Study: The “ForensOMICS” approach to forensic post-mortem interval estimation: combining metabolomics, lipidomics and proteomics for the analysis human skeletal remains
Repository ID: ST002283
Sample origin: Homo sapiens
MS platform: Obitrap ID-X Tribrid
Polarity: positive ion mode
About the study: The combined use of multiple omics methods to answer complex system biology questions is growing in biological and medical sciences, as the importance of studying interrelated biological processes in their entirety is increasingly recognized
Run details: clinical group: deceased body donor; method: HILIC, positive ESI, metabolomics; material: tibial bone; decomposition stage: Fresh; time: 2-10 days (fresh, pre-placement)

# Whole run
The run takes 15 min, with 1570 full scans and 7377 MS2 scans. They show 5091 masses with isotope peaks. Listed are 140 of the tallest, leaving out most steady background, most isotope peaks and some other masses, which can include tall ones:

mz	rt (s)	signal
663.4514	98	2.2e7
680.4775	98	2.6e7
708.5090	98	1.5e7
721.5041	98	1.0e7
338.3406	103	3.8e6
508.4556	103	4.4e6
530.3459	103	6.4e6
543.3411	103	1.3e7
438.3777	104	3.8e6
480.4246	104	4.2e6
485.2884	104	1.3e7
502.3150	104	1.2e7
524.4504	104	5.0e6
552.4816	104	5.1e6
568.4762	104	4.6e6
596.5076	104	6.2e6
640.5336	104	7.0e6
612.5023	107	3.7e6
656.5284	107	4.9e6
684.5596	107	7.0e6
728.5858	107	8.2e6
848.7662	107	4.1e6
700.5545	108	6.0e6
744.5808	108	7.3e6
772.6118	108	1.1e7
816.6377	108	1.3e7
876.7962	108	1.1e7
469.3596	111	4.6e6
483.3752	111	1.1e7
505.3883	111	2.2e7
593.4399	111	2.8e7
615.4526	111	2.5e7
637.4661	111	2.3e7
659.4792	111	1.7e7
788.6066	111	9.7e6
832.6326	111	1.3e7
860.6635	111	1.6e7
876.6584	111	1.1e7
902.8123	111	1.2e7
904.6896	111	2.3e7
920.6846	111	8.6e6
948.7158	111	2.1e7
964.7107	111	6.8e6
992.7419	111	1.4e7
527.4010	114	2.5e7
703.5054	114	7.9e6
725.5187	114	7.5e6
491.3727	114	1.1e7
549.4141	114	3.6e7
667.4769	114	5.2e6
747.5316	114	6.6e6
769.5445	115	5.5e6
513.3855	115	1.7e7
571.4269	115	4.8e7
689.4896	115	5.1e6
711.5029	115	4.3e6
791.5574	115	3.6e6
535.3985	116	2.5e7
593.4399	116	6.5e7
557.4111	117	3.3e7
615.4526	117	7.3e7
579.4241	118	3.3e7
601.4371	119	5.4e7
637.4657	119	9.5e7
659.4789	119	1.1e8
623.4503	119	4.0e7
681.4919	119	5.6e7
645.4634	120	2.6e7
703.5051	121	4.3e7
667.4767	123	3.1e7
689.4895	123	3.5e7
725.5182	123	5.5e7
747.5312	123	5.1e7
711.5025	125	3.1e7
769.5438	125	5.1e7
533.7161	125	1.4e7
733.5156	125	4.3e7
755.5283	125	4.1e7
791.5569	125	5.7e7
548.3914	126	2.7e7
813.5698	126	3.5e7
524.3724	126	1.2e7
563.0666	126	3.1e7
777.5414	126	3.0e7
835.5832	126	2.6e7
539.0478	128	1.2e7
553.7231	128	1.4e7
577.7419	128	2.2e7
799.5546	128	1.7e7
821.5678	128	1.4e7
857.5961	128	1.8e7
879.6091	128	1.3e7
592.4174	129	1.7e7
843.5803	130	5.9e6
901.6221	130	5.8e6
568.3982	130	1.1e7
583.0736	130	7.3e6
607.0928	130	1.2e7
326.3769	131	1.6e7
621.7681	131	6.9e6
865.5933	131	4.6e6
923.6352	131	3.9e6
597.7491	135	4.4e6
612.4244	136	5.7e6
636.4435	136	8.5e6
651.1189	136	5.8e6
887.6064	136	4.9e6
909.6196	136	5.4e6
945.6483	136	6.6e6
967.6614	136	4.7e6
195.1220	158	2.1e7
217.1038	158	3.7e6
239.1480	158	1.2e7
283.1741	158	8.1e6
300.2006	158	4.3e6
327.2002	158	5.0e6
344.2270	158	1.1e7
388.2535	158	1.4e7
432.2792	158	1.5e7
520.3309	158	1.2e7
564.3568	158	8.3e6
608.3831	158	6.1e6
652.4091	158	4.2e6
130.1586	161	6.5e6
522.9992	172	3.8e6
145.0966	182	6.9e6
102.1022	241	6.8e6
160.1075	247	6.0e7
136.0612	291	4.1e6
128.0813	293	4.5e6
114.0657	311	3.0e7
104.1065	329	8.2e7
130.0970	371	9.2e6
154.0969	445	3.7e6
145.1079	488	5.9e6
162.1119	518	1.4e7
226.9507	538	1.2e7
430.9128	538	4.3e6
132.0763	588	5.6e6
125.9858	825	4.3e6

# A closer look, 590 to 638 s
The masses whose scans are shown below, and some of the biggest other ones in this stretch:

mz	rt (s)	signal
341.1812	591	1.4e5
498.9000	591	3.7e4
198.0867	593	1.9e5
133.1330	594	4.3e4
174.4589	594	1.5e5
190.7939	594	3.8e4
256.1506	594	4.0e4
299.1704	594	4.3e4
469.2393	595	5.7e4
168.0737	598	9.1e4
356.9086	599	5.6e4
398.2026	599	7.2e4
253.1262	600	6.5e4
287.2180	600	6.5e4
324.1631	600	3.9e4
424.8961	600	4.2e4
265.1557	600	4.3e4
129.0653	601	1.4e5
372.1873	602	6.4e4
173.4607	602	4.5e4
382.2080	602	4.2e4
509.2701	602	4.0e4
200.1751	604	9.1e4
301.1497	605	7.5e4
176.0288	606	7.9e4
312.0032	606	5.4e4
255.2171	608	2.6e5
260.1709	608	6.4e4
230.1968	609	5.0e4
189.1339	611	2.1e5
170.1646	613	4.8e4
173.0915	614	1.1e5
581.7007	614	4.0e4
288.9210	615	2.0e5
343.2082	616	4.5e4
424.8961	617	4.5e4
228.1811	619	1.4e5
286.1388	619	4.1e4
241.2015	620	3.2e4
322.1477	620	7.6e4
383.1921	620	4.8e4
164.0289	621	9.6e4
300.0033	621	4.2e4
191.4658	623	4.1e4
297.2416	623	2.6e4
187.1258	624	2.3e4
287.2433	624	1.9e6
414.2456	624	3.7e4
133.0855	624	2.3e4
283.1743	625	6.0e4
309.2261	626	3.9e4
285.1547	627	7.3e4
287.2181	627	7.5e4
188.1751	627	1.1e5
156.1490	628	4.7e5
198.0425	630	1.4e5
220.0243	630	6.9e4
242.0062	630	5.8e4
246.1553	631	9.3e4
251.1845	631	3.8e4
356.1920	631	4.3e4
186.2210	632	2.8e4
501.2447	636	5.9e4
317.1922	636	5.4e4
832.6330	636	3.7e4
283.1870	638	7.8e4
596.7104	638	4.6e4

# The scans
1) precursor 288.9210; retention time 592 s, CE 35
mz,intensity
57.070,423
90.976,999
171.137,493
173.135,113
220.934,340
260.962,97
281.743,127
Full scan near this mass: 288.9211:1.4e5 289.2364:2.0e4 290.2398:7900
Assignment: No confident formula. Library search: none.

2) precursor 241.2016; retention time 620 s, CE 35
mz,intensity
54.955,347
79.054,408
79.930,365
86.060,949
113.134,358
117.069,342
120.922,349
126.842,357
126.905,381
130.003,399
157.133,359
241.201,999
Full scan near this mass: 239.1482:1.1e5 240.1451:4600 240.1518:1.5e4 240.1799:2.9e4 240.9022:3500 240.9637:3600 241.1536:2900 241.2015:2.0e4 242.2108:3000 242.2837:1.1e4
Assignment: The ion is C12H25N4O+. This scan alone may not settle the call.

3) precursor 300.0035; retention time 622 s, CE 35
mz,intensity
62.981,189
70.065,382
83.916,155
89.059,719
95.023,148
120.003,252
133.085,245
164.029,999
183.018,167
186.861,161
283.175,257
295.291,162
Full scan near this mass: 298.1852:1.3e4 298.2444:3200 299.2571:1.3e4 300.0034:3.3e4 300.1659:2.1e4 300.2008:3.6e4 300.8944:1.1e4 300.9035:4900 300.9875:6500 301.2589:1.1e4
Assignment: No confident formula. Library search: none. The spectrum may be mixed.

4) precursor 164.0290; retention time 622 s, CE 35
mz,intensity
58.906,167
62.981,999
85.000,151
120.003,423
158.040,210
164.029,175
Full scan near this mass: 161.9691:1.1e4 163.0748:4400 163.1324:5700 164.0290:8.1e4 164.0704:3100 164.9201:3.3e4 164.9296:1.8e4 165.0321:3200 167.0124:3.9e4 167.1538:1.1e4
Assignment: Reads as inorganic or metal-containing ion. This scan alone may not settle the call. Estimated probability 0.78.

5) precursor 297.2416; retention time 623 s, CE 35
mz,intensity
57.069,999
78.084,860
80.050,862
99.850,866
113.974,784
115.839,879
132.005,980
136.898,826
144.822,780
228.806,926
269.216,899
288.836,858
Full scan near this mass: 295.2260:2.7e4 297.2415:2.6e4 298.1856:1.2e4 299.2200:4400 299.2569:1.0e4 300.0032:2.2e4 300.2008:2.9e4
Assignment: Tentative composition C18H33O3+. Some main peaks are unassigned, so the spectrum may be mixed.

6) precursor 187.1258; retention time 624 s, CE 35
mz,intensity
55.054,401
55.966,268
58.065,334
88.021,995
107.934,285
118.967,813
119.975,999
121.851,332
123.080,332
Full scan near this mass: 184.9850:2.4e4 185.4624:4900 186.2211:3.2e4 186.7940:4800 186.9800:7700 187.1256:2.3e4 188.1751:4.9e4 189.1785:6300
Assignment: The ion is C9H19N2S+. This scan alone may not settle the call. Some main peaks are unassigned, so the spectrum may be mixed.

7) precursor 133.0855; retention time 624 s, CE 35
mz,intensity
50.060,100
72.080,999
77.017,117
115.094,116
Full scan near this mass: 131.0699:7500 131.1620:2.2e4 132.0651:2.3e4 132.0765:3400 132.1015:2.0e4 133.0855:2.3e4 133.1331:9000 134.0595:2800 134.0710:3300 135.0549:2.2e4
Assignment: The ion is C6H13O3+. Some main peaks are unassigned, so the spectrum may be mixed.

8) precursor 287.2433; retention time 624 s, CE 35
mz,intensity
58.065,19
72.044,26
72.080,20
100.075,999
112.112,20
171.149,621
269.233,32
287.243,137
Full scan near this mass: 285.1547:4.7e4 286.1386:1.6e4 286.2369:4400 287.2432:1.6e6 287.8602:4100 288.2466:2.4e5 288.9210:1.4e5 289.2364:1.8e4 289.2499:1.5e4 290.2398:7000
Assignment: [M+H]+ of C14H30N4O2; best candidate, uncertain: N1,N12-Diacetylspermine, CC(=O)NCCCNCCCCNCCCNC(C)=O. Estimated probability 0.66.
Ranked candidates for C14H30N4O2 [M+H]+: N1,N12-Diacetylspermine, CC(=O)NCCCNCCCCNCCCNC(C)=O: 66% | something else: 34%
Annotated peaks: 287.243 precursor | 171.149 C9H19N2O+ | 100.075 C5H10NO+

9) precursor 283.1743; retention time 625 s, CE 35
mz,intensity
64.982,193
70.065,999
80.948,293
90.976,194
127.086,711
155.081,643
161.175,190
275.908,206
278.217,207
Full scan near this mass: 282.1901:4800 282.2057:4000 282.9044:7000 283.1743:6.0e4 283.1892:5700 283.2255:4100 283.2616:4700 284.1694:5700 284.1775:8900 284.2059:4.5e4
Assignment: No confident formula. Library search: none.

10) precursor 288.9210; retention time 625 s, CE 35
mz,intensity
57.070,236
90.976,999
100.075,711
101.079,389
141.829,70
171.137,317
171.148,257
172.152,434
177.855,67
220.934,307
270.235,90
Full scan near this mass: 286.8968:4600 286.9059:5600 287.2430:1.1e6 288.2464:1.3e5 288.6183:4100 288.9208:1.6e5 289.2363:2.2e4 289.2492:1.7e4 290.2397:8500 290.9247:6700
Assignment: No confident formula. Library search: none.

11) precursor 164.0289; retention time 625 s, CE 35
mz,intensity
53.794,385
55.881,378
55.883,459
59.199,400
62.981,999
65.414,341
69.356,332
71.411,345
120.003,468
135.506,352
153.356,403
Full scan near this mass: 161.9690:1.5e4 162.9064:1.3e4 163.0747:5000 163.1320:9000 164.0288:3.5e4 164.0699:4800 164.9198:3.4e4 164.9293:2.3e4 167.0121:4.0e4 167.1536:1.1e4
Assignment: Reads as inorganic or metal-containing ion. This scan alone may not settle the call. Estimated probability 0.78.

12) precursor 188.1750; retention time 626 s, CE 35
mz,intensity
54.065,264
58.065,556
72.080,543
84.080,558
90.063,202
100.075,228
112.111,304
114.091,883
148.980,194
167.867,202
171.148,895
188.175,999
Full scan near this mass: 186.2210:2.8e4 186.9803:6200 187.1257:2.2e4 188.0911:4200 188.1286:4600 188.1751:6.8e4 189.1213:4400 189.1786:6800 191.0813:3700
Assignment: [M+H]+ of C9H21N3O. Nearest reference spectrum N8-Acetylspermidine, CC(O)=NCCCCNCCCN; the fit is partial, so an isomer is as likely.
Annotated peaks: 188.175 precursor | 171.148 C9H19N2O+ | 114.091 C6H12NO+ | 112.111 C7H14N+ | 100.075 C5H10NO+ | 84.080 C5H10N+ | 72.080 C4H10N+ | 58.065 C3H8N+

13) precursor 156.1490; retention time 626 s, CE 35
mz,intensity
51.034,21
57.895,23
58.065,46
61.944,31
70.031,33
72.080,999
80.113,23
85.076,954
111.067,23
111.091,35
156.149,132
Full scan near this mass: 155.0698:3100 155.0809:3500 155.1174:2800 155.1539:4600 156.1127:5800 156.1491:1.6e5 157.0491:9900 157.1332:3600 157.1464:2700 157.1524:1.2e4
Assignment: Ion C8H18N3+, likely [M+H]+ of C8H17N3; structure open. Estimated probability 0.92.
Annotated peaks: 156.149 precursor | 85.076 C4H9N2+ | 72.080 C4H10N+ | 58.065 C3H8N+

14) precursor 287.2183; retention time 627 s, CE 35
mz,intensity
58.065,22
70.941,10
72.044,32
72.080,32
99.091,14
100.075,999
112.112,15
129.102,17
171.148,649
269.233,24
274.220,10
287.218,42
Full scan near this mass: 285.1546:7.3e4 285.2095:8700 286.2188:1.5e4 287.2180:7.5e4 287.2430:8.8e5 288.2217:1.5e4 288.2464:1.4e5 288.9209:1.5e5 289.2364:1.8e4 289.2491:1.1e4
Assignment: Ion C12H27N6O2+, likely [M+H]+ of C12H26N6O2; structure open. Estimated probability 0.80. Class: Carboxylic acids and derivatives. This scan alone may not settle the call. The spectrum may be mixed.
Ranked candidates for C12H26N6O2 [M+H]+: CC(C)C(NC(=O)CN)C(=O)NCCCCN=C(N)N (in silico): 14% | something else: 86%
Annotated peaks: 287.218 precursor | 171.148 C9H19N2O+ | 100.075 C5H10NO+

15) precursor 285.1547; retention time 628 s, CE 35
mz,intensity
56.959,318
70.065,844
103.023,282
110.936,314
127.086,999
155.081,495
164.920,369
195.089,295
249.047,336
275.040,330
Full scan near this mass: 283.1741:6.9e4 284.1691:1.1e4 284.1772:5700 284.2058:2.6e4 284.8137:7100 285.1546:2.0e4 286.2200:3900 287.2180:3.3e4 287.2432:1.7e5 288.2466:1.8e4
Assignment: Ion C12H21N4O4+, likely [M+H]+ of C12H20N4O4; structure open. This scan alone may not settle the call. Estimated probability 0.93.
Ranked candidates for C12H20N4O4 [M+H]+: NCC(=O)N1CCCC1C(=O)N1CC(O)CC1C(N)=O (in silico): 13% | something else: 87%
Annotated peaks: 155.081 C7H11N2O2+ | 127.086 C6H11N2O+ | 70.065 C4H8N+

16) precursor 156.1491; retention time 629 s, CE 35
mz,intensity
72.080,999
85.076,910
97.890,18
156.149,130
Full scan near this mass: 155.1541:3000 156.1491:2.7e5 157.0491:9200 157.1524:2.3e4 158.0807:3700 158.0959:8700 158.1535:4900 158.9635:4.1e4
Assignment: Ion C8H18N3+, likely [M+H]+ of C8H17N3; structure open. Estimated probability 0.71.
Annotated peaks: 156.149 precursor | 85.076 C4H9N2+ | 72.080 C4H10N+

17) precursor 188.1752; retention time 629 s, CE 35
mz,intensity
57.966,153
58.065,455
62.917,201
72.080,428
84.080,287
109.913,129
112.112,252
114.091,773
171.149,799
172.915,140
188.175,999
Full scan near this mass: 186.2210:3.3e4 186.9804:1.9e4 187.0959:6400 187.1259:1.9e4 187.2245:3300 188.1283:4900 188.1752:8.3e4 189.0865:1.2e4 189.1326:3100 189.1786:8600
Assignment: Level 2: N8-Acetylspermidine | C9H21N3O | [M+H]+ | CC(O)=NCCCCNCCCN.
Annotated peaks: 188.175 precursor | 171.149 C9H19N2O+ | 114.091 C6H12NO+ from *CCCCN=C(C)O | 112.112 C7H14N+ | 84.080 C5H10N+ | 72.080 C4H10N+ | 58.065 C3H8N+

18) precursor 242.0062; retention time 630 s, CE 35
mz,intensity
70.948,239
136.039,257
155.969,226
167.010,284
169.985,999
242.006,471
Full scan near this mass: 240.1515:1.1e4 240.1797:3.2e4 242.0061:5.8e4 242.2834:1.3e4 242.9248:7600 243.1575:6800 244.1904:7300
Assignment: Reads as inorganic or metal-containing ion. Estimated probability 0.65.

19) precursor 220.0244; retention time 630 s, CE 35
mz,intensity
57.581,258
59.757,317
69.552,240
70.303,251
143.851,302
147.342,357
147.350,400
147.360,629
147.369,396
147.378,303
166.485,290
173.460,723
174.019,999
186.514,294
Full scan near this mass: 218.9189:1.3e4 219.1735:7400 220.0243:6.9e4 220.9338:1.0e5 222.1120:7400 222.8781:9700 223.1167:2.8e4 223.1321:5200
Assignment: Tentative composition C5H11NNaO5S+. This scan alone may not settle the call. Some main peaks are unassigned, so the spectrum may be mixed.

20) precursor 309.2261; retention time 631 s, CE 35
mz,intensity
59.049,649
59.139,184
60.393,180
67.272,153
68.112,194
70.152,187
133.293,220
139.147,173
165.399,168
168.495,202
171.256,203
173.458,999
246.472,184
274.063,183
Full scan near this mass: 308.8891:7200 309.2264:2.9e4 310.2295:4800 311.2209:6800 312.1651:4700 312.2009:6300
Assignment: The ion is C15H33O6+. Some main peaks are unassigned, so the spectrum may be mixed.

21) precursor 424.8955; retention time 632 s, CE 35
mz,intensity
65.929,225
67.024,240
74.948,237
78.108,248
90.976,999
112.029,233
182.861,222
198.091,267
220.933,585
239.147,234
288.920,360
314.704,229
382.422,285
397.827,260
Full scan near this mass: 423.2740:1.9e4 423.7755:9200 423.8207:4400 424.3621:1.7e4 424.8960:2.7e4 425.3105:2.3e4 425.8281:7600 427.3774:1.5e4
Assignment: Reads as inorganic or metal-containing ion. Estimated probability 0.65. The spectrum may be mixed.

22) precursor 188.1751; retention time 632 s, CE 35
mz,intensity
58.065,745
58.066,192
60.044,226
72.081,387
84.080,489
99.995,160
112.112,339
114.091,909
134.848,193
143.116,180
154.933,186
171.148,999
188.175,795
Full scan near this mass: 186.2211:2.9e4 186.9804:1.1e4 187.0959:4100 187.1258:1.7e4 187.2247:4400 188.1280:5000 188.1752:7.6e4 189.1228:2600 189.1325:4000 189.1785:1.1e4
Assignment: [M+H]+ of N8-Acetylspermidine (C9H21N3O); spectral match. CC(O)=NCCCCNCCCN. Belongs to Organic acids and derivatives > Carboximidic acids and derivatives.
Annotated peaks: 188.175 precursor | 171.148 C9H19N2O+ | 143.116 C7H15N2O+ | 114.091 C6H12NO+ from *CCCCN=C(C)O | 112.112 C7H14N+ | 84.080 C5H10N+ | 72.081 C4H10N+ | 60.044 C2H6NO+ | 58.065 C3H8N+

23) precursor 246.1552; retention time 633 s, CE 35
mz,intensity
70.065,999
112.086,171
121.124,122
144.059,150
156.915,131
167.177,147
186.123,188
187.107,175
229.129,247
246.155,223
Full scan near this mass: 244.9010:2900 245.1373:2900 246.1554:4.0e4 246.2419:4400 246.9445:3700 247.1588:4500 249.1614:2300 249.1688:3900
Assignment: Ion C9H20N5O3+, likely [M+H]+ of C9H19N5O3; structure open. Estimated probability 0.95.
Ranked candidates for C9H19N5O3 [M+H]+: Arginylalanine, CC(NC(=O)C(N)CCCNC(=N)N)C(=O)O: 10% | something else: 90%
Annotated peaks: 246.155 precursor | 229.129 C9H17N4O3+ | 187.107 C8H15N2O3+ | 186.123 C8H16N3O2+ | 112.086 C5H10N3+ | 70.065 C4H8N+

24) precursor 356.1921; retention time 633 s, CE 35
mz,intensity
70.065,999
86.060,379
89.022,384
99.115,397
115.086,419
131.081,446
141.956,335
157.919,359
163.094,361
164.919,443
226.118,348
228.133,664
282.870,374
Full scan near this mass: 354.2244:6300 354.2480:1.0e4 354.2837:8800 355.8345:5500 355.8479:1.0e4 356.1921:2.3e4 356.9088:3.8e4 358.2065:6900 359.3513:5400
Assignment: Ion C15H26N5O5+, likely [M+H]+ of C15H25N5O5; structure open. Estimated probability 0.90. Class: Polypeptides. This scan alone may not settle the call.
Annotated peaks: 228.133 C10H18N3O3+ | 226.118 C10H16N3O3+ | 131.081 C5H11N2O2+ | 115.086 C5H11N2O+ | 89.022 C3H5O3+ | 86.060 C4H8NO+ | 70.065 C4H8N+

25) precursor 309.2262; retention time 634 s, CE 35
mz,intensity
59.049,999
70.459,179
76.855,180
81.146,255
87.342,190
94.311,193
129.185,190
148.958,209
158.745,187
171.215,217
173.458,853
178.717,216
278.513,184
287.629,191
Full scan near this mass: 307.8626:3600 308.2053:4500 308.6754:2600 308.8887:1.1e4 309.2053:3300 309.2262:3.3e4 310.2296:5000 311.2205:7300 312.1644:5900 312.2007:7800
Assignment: [M+H]+ of C15H32O6; best candidate, uncertain: PPG (5), CC(O)COC(C)COC(C)COC(C)COC(C)CO. Some main peaks are unassigned, so the spectrum may be mixed.

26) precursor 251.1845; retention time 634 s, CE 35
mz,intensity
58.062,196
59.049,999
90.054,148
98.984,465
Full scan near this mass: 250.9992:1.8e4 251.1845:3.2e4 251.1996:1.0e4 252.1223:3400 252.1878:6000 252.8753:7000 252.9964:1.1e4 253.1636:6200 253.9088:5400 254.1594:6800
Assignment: [M+H]+ of C12H26O5; best candidate, uncertain: Tetrapropylene glycol, CC(O)COC(C)COC(C)COC(C)CO. Estimated probability 0.64. Class: Organooxygen compounds. This scan alone may not settle the call.
Ranked candidates for C12H26O5 [M+H]+: Tetrapropylene glycol, CC(O)COC(C)COC(C)COC(C)CO: 64% | CC(O)COC(C)COCC(C)OCC(C)O: 3% | something else: 33%
Annotated peaks: 59.049 C3H7O+

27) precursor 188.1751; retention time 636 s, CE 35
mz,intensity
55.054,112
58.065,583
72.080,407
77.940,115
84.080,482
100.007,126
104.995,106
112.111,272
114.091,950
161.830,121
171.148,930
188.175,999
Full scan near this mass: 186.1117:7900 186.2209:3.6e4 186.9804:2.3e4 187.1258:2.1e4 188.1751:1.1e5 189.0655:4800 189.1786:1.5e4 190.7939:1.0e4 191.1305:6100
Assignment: Putatively N8-Acetylspermidine (C9H21N3O, [M+H]+): CC(O)=NCCCCNCCCN. Class: Organic acids and derivatives > Carboximidic acids and derivatives.
Annotated peaks: 188.175 precursor | 171.148 C9H19N2O+ | 114.091 C6H12NO+ from *CCCCN=C(C)O | 112.111 C7H14N+ | 84.080 C5H10N+ | 72.080 C4H10N+ | 58.065 C3H8N+ | 55.054 C4H7+

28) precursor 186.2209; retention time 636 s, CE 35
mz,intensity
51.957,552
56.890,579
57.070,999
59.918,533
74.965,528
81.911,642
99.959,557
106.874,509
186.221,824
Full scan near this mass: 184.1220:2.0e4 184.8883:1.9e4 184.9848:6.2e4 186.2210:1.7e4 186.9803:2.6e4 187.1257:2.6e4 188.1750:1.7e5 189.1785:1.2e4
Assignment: Tentative composition C12H28N+. Some main peaks are unassigned, so the spectrum may be mixed.

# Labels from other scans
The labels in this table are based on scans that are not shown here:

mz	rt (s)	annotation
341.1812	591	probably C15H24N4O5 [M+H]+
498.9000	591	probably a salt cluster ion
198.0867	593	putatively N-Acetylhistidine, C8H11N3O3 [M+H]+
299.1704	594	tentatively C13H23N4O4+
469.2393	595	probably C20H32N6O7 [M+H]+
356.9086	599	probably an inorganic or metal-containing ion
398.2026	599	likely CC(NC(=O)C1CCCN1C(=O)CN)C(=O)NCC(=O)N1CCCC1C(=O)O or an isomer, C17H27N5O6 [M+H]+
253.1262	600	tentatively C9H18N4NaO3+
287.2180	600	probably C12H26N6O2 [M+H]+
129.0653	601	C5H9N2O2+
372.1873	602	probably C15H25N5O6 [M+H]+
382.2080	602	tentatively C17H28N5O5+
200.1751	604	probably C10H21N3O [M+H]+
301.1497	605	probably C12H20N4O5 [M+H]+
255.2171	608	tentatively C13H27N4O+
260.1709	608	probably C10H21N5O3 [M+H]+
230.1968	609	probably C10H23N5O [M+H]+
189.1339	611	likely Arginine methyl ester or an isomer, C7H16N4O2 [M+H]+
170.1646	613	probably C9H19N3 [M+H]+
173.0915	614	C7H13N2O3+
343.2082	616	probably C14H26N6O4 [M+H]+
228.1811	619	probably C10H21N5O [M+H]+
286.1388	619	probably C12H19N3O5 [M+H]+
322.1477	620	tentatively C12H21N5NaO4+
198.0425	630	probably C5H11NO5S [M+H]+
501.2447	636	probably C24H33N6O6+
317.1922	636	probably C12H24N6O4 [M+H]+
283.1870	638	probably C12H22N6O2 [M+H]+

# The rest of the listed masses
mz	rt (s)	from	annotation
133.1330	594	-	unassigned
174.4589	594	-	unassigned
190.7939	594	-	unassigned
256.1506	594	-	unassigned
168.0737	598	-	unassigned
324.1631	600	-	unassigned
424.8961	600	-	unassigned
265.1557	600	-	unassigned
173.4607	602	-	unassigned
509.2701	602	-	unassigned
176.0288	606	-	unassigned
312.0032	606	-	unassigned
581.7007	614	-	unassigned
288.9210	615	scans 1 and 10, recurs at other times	unassigned (perhaps background, or a peak's tail)
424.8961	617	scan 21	probably an inorganic or metal-containing ion
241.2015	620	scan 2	probably C12H25N4O+
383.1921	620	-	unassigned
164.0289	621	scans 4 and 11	probably an inorganic or metal-containing ion
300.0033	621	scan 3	unassigned
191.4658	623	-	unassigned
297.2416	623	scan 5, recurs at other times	tentatively C18H33O3+ (the spectrum may be mixed) (perhaps background, or a peak's tail)
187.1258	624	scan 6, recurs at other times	probably C9H19N2S+ (the spectrum may be mixed) (perhaps background, or a peak's tail)
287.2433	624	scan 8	tentatively N1,N12-Diacetylspermine, C14H30N4O2 [M+H]+
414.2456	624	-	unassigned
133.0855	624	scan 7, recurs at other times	probably C6H13O3+ (the spectrum may be mixed) (perhaps background, or a peak's tail)
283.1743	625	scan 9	unassigned
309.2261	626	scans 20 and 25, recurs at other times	tentatively PPG (5), C15H32O6 [M+H]+ (the spectrum may be mixed), usually a lab contaminant (perhaps background, or a peak's tail)
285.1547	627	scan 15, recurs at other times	probably C12H20N4O4 [M+H]+ (perhaps background, or a peak's tail)
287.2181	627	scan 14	probably C12H26N6O2 [M+H]+ (the spectrum may be mixed)
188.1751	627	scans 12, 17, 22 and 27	putatively N8-Acetylspermidine, C9H21N3O [M+H]+
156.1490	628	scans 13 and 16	probably C8H17N3 [M+H]+
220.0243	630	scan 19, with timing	probably [M+Na]+ of the molecule that gives 198.0425 (C5H11NO5S)
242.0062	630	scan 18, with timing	probably [M+2Na-H]+ of the molecule that gives 198.0425 (C5H11NO5S)
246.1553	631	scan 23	probably C9H19N5O3 [M+H]+
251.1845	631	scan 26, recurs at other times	tentatively Tetrapropylene glycol, C12H26O5 [M+H]+, usually a lab contaminant (perhaps background, or a peak's tail)
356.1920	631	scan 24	probably C15H25N5O5 [M+H]+
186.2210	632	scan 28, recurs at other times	tentatively C12H28N+ (the spectrum may be mixed) (perhaps background, or a peak's tail)
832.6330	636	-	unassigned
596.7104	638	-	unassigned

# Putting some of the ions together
- At 630 s, 3 masses probably come from one molecule, C5H11NO5S: 198.0425 [M+H]+, 220.0243 [M+Na]+ and 242.0062 [M+2Na-H]+.